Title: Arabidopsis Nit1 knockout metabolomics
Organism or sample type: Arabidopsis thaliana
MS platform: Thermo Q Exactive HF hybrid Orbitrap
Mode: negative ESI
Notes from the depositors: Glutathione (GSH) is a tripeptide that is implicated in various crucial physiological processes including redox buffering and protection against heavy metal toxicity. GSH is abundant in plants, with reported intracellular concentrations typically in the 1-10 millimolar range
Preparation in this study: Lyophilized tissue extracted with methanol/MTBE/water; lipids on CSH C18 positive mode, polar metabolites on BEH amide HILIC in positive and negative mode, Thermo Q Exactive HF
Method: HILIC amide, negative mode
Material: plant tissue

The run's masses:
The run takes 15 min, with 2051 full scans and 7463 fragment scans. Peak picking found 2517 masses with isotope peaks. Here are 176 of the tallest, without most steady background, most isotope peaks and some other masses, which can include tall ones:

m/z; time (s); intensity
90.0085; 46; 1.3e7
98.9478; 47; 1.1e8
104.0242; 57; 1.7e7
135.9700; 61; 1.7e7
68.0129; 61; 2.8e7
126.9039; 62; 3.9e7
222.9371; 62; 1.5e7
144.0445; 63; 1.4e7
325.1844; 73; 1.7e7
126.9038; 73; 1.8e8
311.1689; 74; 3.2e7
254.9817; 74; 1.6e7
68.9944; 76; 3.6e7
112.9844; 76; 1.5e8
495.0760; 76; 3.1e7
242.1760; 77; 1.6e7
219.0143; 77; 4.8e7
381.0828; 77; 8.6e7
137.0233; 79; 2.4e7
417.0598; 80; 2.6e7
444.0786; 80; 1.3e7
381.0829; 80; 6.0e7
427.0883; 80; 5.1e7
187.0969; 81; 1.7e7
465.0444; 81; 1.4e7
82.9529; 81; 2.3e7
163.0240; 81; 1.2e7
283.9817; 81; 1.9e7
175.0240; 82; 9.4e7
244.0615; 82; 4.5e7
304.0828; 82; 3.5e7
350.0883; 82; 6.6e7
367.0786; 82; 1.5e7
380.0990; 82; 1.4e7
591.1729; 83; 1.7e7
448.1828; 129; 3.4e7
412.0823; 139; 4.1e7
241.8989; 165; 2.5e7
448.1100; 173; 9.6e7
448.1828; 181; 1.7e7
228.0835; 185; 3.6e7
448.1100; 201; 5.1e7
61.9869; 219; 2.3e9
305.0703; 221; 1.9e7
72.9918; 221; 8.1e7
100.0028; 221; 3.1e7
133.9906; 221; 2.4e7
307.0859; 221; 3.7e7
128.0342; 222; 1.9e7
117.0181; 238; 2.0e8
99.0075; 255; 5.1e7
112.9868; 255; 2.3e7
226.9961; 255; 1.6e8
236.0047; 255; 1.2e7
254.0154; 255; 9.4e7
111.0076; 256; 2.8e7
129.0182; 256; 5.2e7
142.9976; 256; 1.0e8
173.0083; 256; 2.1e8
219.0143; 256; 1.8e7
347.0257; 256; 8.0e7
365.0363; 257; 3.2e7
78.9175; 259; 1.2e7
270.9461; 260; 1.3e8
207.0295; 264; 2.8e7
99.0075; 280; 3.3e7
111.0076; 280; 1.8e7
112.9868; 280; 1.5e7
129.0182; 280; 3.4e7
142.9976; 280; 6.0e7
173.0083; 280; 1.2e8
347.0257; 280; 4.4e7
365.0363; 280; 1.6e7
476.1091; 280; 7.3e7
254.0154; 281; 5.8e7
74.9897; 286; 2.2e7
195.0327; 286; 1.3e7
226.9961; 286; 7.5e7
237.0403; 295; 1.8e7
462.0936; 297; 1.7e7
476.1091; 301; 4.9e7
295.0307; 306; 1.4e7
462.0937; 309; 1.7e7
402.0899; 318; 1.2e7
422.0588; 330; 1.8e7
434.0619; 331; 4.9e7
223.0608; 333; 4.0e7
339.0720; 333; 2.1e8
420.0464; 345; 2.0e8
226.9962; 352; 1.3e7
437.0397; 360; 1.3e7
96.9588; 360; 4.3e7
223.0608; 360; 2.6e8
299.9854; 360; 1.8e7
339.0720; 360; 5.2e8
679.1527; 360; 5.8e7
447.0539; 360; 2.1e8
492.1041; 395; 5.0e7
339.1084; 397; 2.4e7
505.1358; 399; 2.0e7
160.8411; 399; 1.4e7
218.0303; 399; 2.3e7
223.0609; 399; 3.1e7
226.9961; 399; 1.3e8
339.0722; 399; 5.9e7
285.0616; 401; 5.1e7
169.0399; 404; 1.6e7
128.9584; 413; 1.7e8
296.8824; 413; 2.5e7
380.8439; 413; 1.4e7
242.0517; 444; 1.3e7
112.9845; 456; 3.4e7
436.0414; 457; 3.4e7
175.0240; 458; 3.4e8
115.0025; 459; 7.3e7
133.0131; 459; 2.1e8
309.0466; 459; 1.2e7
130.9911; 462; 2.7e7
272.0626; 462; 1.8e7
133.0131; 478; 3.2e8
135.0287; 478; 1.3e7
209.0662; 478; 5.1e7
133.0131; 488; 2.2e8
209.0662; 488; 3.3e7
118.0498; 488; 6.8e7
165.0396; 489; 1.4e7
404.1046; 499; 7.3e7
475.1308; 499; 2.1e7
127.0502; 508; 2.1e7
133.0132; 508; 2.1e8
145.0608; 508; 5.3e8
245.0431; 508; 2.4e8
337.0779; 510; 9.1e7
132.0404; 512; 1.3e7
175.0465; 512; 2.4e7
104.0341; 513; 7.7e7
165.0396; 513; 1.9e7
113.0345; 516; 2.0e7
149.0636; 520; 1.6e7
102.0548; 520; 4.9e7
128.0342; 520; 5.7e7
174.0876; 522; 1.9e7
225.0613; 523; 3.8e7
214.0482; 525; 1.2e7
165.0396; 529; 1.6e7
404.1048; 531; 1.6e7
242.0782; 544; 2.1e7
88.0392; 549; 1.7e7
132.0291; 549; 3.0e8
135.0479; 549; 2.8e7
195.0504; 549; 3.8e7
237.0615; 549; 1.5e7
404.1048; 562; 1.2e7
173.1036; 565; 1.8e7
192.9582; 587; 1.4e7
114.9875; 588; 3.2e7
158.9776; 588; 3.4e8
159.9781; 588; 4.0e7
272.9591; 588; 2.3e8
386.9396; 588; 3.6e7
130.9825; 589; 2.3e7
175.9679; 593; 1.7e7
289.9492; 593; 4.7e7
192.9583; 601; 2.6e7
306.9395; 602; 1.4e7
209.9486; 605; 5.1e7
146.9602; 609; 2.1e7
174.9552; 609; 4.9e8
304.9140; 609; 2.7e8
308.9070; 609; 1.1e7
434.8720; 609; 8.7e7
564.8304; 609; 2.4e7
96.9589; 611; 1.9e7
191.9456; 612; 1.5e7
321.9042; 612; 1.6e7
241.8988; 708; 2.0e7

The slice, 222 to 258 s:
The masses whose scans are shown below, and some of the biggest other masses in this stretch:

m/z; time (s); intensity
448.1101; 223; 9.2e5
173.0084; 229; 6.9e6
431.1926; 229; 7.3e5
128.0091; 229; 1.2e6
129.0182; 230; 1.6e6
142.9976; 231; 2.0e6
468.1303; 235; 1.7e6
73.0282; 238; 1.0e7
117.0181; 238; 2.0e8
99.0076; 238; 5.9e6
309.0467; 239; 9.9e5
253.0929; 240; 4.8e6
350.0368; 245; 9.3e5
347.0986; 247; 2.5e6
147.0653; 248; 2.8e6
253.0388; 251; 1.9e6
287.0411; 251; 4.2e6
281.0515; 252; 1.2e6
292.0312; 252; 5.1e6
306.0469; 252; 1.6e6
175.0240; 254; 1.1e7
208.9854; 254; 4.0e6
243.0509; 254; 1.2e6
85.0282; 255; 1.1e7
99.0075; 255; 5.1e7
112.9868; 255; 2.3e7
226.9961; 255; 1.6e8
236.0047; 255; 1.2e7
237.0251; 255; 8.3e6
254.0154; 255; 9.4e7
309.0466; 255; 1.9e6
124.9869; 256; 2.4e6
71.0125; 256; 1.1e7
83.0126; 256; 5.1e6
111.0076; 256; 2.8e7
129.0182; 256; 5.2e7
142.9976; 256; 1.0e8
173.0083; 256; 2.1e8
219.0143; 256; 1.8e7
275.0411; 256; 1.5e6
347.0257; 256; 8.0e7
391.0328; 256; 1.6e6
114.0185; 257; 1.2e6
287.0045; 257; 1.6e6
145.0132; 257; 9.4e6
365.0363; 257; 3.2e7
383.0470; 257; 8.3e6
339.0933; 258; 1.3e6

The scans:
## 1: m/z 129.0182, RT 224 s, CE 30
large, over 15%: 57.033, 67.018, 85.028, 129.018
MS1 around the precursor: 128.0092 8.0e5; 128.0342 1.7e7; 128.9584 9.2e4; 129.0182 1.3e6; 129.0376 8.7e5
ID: Ion formula C5H5O4-; adduct and structure open.
Annotated peaks:
m/z 129.018 precursor
m/z 85.028 C4H5O2-
m/z 67.018 C4H3O-
m/z 57.033 C3H5O-

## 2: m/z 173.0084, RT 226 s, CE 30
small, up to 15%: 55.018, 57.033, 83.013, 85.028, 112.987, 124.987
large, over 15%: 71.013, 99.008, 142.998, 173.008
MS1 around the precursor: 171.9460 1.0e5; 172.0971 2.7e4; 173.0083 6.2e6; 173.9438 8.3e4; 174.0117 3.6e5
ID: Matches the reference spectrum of Dehydroascorbic acid. Formula C6H6O6, ion [M-H]-, structure O=C1C(=O)C(=O)OC1C(O)CO.
Annotated peaks:
m/z 173.008 precursor
m/z 142.998 C5H3O5-
m/z 112.987 C4HO4- (piece *C1OC(=O)C(=O)C1=O)
m/z 99.008 C4H3O3-
m/z 85.028 C4H5O2-
m/z 83.013 C4H3O2-
m/z 71.013 C3H3O2-
m/z 57.033 C3H5O-
m/z 55.018 C3H3O-

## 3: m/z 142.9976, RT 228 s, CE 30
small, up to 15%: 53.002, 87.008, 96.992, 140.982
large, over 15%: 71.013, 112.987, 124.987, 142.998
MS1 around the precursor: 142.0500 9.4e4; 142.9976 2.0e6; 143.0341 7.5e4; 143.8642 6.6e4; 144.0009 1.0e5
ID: Ion formula C5H3O5-; adduct and structure open.
Annotated peaks:
m/z 142.998 precursor
m/z 112.987 C4HO4-
m/z 96.992 C4HO3-
m/z 87.008 C3H3O3-
m/z 71.013 C3H3O2-
m/z 53.002 C3HO-

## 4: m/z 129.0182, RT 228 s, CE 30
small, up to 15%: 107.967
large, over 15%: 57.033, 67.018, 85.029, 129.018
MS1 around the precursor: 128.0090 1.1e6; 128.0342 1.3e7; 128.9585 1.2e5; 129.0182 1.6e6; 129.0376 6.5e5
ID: Ion formula C5H5O4-; adduct and structure open.
Annotated peaks:
m/z 129.018 precursor
m/z 85.029 C4H5O2-
m/z 67.018 C4H3O-
m/z 57.033 C3H5O-

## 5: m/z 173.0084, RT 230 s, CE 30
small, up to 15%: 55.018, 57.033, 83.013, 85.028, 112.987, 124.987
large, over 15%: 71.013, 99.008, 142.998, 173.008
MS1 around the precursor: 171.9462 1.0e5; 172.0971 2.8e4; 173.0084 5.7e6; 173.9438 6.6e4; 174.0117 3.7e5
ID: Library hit: Dehydroascorbic acid; C6H6O6; [M-H]-; O=C1OC(C(O)CO)C(=O)C1=O.
Annotated peaks:
m/z 173.008 precursor
m/z 142.998 C5H3O5-
m/z 112.987 C4HO4- (piece *C1OC(=O)C(=O)C1=O)
m/z 99.008 C4H3O3-
m/z 85.028 C4H5O2-
m/z 83.013 C4H3O2-
m/z 71.013 C3H3O2-
m/z 57.033 C3H5O-
m/z 55.018 C3H3O-

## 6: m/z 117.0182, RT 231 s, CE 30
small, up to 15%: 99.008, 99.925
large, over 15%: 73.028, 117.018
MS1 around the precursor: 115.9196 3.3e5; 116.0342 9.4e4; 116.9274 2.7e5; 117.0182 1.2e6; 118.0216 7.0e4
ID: Ion formula C4H5O4-; adduct and structure open.
Annotated peaks:
m/z 117.018 precursor
m/z 99.008 C4H3O3-
m/z 73.028 C3H5O2-

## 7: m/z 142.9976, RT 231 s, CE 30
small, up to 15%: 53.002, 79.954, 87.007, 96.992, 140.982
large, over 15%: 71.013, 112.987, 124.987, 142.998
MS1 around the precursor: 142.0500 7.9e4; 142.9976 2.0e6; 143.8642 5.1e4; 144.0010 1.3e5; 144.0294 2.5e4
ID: Ion formula C5H3O5-; adduct and structure open.
Annotated peaks:
m/z 142.998 precursor
m/z 112.987 C4HO4-
m/z 96.992 C4HO3-
m/z 87.007 C3H3O3-
m/z 71.013 C3H3O2-
m/z 53.002 C3HO-

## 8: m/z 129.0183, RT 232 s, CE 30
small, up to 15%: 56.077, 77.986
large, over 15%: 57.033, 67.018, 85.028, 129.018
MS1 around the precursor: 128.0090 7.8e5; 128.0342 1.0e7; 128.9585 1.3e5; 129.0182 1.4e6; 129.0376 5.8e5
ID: Ion formula C5H5O4-; adduct and structure open.
Annotated peaks:
m/z 129.018 precursor
m/z 85.028 C4H5O2-
m/z 67.018 C4H3O-
m/z 57.033 C3H5O-

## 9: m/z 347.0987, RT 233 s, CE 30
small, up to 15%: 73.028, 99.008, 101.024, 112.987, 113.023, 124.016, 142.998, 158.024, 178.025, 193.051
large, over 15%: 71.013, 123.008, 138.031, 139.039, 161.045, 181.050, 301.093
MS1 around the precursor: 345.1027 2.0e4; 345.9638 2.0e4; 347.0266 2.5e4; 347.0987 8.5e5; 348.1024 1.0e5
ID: Ion formula C14H19O10-; adduct and structure open. Likely class: Organooxygen compounds.
Annotated peaks:
m/z 181.050 C9H9O4-
m/z 161.045 C6H9O5-
m/z 139.039 C7H7O3-
m/z 113.023 C5H5O3-
m/z 101.024 C4H5O3-
m/z 71.013 C3H3O2-

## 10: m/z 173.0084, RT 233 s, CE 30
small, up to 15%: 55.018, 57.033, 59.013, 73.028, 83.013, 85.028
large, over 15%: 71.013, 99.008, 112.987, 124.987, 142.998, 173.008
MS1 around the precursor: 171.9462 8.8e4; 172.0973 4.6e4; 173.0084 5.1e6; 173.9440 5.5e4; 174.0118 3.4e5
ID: Neutral formula C6H6O6 ([M-H]-); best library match Dehydroascorbic acid, SMILES C(O)(CO)C1OC(=O)C(=O)C1=O. (Lactones).
Annotated peaks:
m/z 173.008 precursor
m/z 142.998 C5H3O5-
m/z 112.987 C4HO4- (piece *C1OC(=O)C(=O)C1=O)
m/z 99.008 C4H3O3-
m/z 85.028 C4H5O2-
m/z 83.013 C4H3O2-
m/z 73.028 C3H5O2-
m/z 71.013 C3H3O2-
m/z 59.013 C2H3O2- acetate or sugar cross-ring ion
m/z 57.033 C3H5O-
m/z 55.018 C3H3O-

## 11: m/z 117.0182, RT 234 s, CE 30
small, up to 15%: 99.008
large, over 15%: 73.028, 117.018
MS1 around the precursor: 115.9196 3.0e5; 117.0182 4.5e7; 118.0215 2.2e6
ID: Ion formula C4H5O4-; adduct and structure open.
Annotated peaks:
m/z 117.018 precursor
m/z 99.008 C4H3O3-
m/z 73.028 C3H5O2-

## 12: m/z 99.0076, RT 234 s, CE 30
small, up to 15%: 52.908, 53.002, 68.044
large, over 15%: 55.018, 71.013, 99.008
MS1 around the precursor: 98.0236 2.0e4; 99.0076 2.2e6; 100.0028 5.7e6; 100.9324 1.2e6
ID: Ion formula C4H3O3-; adduct and structure open.
Annotated peaks:
m/z 99.008 precursor
m/z 71.013 C3H3O2-
m/z 55.018 C3H3O-
m/z 53.002 C3HO-

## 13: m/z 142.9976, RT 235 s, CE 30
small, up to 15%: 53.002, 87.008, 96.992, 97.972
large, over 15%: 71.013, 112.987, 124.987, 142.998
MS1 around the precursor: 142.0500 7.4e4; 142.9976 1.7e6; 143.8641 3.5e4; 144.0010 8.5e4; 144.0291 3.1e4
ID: Ion formula C5H3O5-; adduct and structure open.
Annotated peaks:
m/z 142.998 precursor
m/z 112.987 C4HO4-
m/z 96.992 C4HO3-
m/z 87.008 C3H3O3-
m/z 71.013 C3H3O2-
m/z 53.002 C3HO-

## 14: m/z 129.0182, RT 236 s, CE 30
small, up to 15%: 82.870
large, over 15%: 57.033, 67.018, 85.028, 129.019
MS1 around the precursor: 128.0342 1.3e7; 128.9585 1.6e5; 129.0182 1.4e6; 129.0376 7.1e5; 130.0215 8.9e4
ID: Ion formula C5H5O4-; adduct and structure open.
Annotated peaks:
m/z 129.019 precursor
m/z 85.028 C4H5O2-
m/z 67.018 C4H3O-
m/z 57.033 C3H5O-

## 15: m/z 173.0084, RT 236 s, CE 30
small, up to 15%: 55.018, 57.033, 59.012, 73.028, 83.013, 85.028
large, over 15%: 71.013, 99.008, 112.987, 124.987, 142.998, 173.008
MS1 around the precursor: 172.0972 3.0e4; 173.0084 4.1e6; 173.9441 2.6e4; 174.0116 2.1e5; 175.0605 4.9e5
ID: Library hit: Dehydroascorbic acid; C6H6O6; [M-H]-; O=C1OC(C(O)CO)C(=O)C1=O.
Annotated peaks:
m/z 173.008 precursor
m/z 142.998 C5H3O5-
m/z 112.987 C4HO4- (piece *C1OC(=O)C(=O)C1=O)
m/z 99.008 C4H3O3-
m/z 85.028 C4H5O2-
m/z 83.013 C4H3O2-
m/z 73.028 C3H5O2-
m/z 71.013 C3H3O2-
m/z 59.012 C2H3O2- acetate or sugar cross-ring ion
m/z 57.033 C3H5O-
m/z 55.018 C3H3O-

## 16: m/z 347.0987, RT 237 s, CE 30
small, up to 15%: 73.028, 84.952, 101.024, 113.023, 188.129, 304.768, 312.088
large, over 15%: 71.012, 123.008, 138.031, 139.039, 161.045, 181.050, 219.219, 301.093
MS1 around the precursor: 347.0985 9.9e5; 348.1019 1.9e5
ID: Ion formula C14H19O10-; adduct and structure open. Likely class: Organooxygen compounds.
Annotated peaks:
m/z 181.050 C9H9O4-
m/z 161.045 C6H9O5-
m/z 139.039 C7H7O3-
m/z 113.023 C5H5O3-
m/z 101.024 C4H5O3-
m/z 73.028 C3H5O2-
m/z 71.012 C3H3O2-

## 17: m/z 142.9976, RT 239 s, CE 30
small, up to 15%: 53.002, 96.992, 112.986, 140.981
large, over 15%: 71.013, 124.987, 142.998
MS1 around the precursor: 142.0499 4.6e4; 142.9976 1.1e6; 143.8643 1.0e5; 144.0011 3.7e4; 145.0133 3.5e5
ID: Ion formula C5H3O5-; adduct and structure open.
Annotated peaks:
m/z 142.998 precursor
m/z 112.986 C4HO4-
m/z 96.992 C4HO3-
m/z 71.013 C3H3O2-
m/z 53.002 C3HO-

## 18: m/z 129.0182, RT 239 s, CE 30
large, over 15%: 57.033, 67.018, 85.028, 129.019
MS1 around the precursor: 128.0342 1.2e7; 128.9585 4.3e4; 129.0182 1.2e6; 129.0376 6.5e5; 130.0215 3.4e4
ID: Ion formula C5H5O4-; adduct and structure open.
Annotated peaks:
m/z 129.019 precursor
m/z 85.028 C4H5O2-
m/z 67.018 C4H3O-
m/z 57.033 C3H5O-

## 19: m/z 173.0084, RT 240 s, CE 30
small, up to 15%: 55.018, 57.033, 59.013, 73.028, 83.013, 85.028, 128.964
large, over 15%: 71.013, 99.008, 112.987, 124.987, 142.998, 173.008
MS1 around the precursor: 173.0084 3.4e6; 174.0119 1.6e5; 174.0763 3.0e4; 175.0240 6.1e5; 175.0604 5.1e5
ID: Dehydroascorbic acid, C6H6O6, [M-H]-, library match (level 2). SMILES O=C1OC(C(O)CO)C(=O)C1=O.
Annotated peaks:
m/z 173.008 precursor
m/z 142.998 C5H3O5-
m/z 112.987 C4HO4- (piece *C1OC(=O)C(=O)C1=O)
m/z 99.008 C4H3O3-
m/z 85.028 C4H5O2-
m/z 83.013 C4H3O2-
m/z 73.028 C3H5O2-
m/z 71.013 C3H3O2-
m/z 59.013 C2H3O2- acetate or sugar cross-ring ion
m/z 57.033 C3H5O-
m/z 55.018 C3H3O-

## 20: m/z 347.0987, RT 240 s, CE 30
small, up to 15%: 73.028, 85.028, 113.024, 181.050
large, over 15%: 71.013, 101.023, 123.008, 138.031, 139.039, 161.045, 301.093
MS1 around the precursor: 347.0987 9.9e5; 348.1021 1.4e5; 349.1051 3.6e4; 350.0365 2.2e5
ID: Ion formula C14H19O10-; adduct and structure open. Likely class: Organooxygen compounds.
Annotated peaks:
m/z 181.050 C9H9O4-
m/z 161.045 C6H9O5-
m/z 139.039 C7H7O3-
m/z 113.024 C5H5O3-
m/z 101.023 C4H5O3-
m/z 85.028 C4H5O2-
m/z 73.028 C3H5O2-
m/z 71.013 C3H3O2-

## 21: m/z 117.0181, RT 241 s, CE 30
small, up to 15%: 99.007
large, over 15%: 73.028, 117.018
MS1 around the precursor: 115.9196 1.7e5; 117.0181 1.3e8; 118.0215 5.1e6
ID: Ion formula C4H5O4-; adduct and structure open.
Annotated peaks:
m/z 117.018 precursor
m/z 99.007 C4H3O3-
m/z 73.028 C3H5O2-

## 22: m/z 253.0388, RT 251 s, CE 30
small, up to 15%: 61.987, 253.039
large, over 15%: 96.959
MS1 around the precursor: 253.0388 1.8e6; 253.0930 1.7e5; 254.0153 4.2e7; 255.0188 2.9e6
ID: Best ion formula, uncertain: C8H13O7S-.
Annotated peaks:
m/z 253.039 precursor
m/z 96.959 HO4S-

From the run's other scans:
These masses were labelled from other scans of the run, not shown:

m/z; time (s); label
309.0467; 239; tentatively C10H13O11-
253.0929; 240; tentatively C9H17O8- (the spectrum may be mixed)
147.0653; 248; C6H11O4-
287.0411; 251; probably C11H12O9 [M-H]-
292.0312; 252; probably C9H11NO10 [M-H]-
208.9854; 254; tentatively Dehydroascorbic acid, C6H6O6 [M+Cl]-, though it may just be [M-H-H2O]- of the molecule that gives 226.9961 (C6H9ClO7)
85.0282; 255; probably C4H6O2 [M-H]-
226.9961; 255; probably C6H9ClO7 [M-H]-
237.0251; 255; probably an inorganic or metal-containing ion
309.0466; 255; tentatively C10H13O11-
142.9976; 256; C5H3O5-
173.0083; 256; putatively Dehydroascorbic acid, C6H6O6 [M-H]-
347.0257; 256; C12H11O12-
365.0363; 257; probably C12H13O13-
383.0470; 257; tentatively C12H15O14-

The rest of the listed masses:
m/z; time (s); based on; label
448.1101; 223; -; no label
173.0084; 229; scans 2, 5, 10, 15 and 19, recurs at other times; putatively Dehydroascorbic acid, C6H6O6 [M-H]- (perhaps background, or a peak's tail)
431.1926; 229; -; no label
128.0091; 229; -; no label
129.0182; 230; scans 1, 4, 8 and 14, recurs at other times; C5H5O4- (perhaps background, or a peak's tail)
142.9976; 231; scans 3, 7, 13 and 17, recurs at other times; C5H3O5- (perhaps background, or a peak's tail)
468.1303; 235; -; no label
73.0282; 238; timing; probably an in-source fragment of the molecule that gives 117.0181 (C4H5O4-)
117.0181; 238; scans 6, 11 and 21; C4H5O4-
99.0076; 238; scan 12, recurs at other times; C4H3O3- (perhaps background, or a peak's tail)
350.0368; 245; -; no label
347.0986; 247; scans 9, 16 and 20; C14H19O10-
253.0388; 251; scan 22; tentatively C8H13O7S-
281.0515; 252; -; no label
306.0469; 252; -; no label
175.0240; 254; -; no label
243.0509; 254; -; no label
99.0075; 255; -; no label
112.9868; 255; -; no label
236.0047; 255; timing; probably [M+NO3]- of the molecule that gives 173.0083 (putatively Dehydroascorbic acid)
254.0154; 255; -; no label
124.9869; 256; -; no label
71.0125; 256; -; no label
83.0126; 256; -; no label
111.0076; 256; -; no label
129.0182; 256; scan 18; C5H5O4-
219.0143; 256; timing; probably [M+HCOO]- of the molecule that gives 173.0083 (putatively Dehydroascorbic acid)
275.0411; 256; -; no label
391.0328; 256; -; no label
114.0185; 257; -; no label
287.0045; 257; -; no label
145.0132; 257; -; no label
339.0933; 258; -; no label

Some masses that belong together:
- At 256 s, 3 masses probably come from one molecule, putatively Dehydroascorbic acid (C6H6O6): 173.0083 [M-H]-, 219.0143 [M+HCOO]- and 236.0047 [M+NO3]-.